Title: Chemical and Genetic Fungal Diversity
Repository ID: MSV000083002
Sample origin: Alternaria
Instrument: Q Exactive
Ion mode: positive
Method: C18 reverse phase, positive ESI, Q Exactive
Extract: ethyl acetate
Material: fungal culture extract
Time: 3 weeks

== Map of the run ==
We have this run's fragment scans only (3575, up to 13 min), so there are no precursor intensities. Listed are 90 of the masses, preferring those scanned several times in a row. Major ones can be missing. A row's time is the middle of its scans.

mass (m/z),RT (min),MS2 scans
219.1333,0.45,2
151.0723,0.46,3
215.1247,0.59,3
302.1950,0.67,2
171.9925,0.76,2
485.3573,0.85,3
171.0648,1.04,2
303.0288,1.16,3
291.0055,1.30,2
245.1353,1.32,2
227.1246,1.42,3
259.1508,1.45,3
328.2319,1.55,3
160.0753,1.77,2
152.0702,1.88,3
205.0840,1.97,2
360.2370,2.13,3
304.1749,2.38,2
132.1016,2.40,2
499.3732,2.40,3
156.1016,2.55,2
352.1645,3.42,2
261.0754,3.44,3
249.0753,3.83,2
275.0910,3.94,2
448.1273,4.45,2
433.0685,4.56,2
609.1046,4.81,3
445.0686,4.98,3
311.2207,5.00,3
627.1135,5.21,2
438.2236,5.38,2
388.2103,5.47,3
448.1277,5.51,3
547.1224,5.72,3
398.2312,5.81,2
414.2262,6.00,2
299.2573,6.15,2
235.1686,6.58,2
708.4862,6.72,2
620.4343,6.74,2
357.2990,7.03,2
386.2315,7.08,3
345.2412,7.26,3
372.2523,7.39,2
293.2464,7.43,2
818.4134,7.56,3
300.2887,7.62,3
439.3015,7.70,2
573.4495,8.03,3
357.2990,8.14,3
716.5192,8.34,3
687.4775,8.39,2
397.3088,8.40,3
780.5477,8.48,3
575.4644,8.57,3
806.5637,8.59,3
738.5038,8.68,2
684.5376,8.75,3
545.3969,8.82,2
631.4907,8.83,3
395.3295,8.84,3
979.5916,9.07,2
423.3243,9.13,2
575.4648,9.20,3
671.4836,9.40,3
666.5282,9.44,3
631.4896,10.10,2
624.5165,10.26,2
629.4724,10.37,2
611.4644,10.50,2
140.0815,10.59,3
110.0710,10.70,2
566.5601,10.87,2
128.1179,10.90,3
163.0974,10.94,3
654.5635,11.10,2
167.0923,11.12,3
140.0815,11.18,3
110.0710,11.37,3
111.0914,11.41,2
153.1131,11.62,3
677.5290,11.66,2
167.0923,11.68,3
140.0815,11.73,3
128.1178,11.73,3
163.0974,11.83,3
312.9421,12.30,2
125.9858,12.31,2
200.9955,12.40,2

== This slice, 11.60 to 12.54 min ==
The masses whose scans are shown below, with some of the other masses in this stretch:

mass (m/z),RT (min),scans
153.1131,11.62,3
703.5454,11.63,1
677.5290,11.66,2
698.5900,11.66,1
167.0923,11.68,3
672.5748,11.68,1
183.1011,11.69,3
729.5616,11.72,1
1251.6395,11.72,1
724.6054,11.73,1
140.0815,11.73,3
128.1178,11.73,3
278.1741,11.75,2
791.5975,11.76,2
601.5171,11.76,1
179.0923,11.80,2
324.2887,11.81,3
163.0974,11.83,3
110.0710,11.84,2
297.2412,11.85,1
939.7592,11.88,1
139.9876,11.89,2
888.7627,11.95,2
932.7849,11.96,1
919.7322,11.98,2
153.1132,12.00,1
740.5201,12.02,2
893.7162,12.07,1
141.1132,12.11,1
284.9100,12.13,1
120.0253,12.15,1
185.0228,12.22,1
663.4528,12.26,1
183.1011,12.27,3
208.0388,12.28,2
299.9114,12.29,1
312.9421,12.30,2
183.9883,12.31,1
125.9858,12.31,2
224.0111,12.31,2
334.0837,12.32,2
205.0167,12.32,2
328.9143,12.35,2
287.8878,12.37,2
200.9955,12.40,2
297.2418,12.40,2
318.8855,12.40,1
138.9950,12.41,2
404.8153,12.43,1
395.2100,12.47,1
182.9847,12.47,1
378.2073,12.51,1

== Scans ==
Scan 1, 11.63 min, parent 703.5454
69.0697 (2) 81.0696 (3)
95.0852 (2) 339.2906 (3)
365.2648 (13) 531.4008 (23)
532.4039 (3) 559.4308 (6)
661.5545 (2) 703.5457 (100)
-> By mass alone: 95.0852 C7H11+, 81.0696 C6H9+, 69.0697 C5H9+. Formula candidates: C38H75N2O9+, score 0.15. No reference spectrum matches.

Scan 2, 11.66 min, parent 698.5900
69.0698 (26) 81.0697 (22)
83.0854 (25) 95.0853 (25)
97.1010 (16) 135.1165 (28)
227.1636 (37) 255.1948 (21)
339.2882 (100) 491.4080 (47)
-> By mass alone: 135.1165 C10H15+, 97.1010 C7H13+, 95.0853 C7H11+, 83.0854 C6H11+, 81.0697 C6H9+, 69.0698 C5H9+. Formula: undetermined. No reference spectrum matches.

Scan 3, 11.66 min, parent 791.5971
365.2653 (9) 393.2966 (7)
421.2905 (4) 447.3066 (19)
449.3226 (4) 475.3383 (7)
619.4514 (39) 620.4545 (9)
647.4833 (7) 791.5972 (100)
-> Formula: undetermined. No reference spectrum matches.

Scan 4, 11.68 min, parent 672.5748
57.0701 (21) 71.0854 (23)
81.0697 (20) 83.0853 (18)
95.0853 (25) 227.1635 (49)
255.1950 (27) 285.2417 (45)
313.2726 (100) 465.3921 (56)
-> Formula candidates: C39H78NO7+, score 0.80. Under C39H78NO7+: assigned ions: 313.2726 C19H37O3+, 285.2417 C17H33O3+, 255.1950 C15H27O3+, 227.1635 C13H23O3+, 95.0853 C7H11+, 83.0853 C6H11+, 81.0697 C6H9+, 71.0854 C5H11+, 57.0701 C4H9+. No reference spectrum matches.

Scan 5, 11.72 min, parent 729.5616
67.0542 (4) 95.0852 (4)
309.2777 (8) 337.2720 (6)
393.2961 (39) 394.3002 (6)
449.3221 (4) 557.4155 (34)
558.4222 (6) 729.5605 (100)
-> By mass alone: 95.0852 C7H11+, 67.0542 C5H7+. Formula: undetermined. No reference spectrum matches.

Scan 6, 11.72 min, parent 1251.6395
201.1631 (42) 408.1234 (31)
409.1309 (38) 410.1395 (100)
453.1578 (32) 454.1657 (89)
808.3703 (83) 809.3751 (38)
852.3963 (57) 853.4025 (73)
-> Formula: undetermined. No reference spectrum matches.

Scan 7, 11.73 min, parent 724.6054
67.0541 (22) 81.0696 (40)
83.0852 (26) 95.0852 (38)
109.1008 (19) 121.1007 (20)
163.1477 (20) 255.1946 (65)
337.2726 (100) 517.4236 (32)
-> Formula candidates: C43H82NO7+, score 0.65. Top candidate: [M+H]+ of C43H81NO7. Under C43H82NO7+: peaks explained: 337.2726 C21H37O3+, 255.1946 C15H27O3+, 163.1477 C12H19+, 109.1008 C8H13+, 95.0852 C7H11+, 83.0852 C6H11+, 81.0696 C6H9+, 67.0541 C5H7+. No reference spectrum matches.

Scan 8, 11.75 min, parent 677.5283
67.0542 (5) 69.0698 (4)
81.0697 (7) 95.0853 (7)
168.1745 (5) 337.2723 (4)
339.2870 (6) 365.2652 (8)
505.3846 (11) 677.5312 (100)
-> By mass alone: 168.1745 C11H22N+, 95.0853 C7H11+, 81.0697 C6H9+, 69.0698 C5H9+, 67.0542 C5H7+. Formula: undetermined. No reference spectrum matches.

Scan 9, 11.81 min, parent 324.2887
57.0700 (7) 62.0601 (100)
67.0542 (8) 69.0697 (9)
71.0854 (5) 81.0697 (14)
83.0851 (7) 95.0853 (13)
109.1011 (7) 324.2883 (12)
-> A weak lead: NAE 18:2, C20H37NO2, [M+H]+.
Assigned peaks: 57.0700 C4H9+; 62.0601 C2H8NO+; 67.0542 C5H7+; 69.0697 C5H9+; 71.0854 C5H11+; 81.0697 C6H9+; 83.0851 C6H11+; 95.0853 C7H11+; 109.1011 C8H13+; 324.2883 precursor

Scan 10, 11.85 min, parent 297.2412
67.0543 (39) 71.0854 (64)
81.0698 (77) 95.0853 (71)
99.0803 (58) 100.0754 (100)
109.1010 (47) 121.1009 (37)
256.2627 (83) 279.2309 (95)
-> The ion is C18H33O3+.
Assigned peaks: 67.0543 C5H7+; 71.0854 C5H11+; 81.0698 C6H9+; 95.0853 C7H11+; 99.0803 C6H11O+; 109.1010 C8H13+; 279.2309 C18H31O2+ (H2O lost)

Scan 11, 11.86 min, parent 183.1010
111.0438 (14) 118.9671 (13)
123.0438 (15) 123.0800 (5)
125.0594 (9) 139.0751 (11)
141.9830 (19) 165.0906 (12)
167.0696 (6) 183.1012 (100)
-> C10H15O3+; most likely C10H14O3 as [M+H]+. No structure assigned.
Assigned peaks: 111.0438 C6H7O2+ (C4H8O lost); 123.0438 C7H7O2+ (C3H8O lost); 123.0800 C8H11O+ (C2H4O2 lost); 125.0594 C7H9O2+ (C3H6O lost); 139.0751 C8H11O2+ (C2H4O lost); 165.0906 C10H13O2+ (H2O lost); 167.0696 C9H11O3+ (CH4 lost); 183.1012 precursor

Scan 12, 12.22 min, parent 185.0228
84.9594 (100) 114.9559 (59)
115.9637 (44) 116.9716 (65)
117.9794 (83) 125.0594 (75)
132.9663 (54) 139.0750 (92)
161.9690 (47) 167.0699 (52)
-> Reads as inorganic or metal-containing ion.

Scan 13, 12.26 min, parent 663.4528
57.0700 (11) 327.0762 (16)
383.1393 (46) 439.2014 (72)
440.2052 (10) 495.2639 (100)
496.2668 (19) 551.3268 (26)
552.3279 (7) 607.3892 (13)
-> [M+H]+ of C42H63O4P; best candidate, uncertain: Tris(2,4-di-tert-butylphenyl)phosphate, CC(C)(C)c1ccc(OP(=O)(Oc2ccc(C(C)(C)C)cc2C(C)(C)C)Oc2ccc(C(C)(C)C)cc2C(C)(C)C)c(C(C)(C)C)c1.
Candidates for C42H63O4P [M+H]+, with the chance of each: Tris(2,4-di-tert-butylphenyl)phosphate, CC(C)(C)c1ccc(OP(=O)(Oc2ccc(C(C)(C)C)cc2C(C)(C)C)Oc2ccc(C(C)(C)C)cc2C(C)(C)C)c(C(C)(C)C)c1: 65%; other: 35%
Assigned peaks: 57.0700 C4H9+; 327.0762 C18H16O4P+; 383.1393 C22H24O4P+; 439.2014 C26H32O4P+; 495.2639 C30H40O4P+; 551.3268 C34H48O4P+; 607.3892 C38H56O4P+ (C4H8 lost)

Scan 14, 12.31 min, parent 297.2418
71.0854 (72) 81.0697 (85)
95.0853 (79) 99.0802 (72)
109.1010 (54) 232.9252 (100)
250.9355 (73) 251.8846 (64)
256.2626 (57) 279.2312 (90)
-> The ion is C18H33O3+.
Assigned peaks: 71.0854 C5H11+; 81.0697 C6H9+; 95.0853 C7H11+; 99.0802 C6H11O+; 109.1010 C8H13+; 279.2312 C18H31O2+ (H2O lost)

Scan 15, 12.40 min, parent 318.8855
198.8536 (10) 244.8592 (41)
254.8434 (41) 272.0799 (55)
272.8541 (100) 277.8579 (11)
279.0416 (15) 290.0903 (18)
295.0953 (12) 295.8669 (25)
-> Reads as inorganic or metal-containing ion.

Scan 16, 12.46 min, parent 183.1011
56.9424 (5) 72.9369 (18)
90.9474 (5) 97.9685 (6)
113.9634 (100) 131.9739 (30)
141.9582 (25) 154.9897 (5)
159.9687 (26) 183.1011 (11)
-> Best ion formula, uncertain: C10H15O3+. May be an in-source fragment. Much of the strong signal is not assigned to this ion.

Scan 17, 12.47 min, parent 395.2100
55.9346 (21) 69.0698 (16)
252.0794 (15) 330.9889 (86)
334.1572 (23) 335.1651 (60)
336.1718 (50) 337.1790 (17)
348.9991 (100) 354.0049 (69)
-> By mass alone: 69.0698 C5H9+. Formula: undetermined. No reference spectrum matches.

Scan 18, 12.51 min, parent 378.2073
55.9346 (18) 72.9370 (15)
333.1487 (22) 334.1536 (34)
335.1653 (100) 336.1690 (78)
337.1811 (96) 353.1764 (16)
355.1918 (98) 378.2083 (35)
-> Neutral losses: C2H7N to 333.1487. Formula: undetermined. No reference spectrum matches.

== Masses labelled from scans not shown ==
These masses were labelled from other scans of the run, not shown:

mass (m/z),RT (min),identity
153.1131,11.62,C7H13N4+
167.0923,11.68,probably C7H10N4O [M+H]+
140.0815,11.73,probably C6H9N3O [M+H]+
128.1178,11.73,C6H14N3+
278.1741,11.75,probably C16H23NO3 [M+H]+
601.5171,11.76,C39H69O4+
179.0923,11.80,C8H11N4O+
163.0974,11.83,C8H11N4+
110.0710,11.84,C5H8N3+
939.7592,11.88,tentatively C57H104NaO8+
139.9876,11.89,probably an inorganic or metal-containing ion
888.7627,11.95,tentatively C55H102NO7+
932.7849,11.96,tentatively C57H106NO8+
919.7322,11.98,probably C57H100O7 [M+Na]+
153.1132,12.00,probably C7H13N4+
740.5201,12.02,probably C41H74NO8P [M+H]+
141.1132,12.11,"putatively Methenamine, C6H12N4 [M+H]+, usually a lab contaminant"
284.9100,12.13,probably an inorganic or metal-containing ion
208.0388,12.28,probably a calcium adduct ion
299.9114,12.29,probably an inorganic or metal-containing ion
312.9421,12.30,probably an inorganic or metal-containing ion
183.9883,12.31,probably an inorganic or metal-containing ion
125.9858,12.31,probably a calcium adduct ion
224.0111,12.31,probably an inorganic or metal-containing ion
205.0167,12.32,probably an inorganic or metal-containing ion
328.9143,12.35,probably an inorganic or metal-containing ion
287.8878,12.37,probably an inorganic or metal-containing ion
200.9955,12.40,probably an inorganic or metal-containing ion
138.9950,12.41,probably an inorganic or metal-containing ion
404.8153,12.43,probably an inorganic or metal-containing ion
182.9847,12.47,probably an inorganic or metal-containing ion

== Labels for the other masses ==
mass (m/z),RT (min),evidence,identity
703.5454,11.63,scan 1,unknown
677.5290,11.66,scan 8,unknown
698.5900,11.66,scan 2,unknown
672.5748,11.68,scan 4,unknown
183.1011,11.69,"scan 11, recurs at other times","probably C10H14O3 [M+H]+ (perhaps background, or a peak's tail)"
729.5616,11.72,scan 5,unknown
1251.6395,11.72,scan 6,unknown
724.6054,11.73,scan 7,unknown
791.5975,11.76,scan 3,unknown
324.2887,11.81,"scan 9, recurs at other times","tentatively NAE 18:2, C20H37NO2 [M+H]+ (perhaps background, or a peak's tail)"
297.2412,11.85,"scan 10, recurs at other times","C18H33O3+ (perhaps background, or a peak's tail)"
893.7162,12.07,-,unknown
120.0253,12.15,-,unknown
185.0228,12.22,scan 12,probably an inorganic or metal-containing ion
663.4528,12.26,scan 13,"tentatively Tris(2,4-di-tert-butylphenyl)phosphate, C42H63O4P [M+H]+, usually a lab contaminant"
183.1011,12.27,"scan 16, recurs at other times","tentatively C10H15O3+ (the spectrum may be mixed) (perhaps background, or a peak's tail)"
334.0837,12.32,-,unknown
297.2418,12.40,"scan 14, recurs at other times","C18H33O3+ (perhaps background, or a peak's tail)"
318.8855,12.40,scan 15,probably an inorganic or metal-containing ion
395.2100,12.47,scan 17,unknown
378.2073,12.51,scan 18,unknown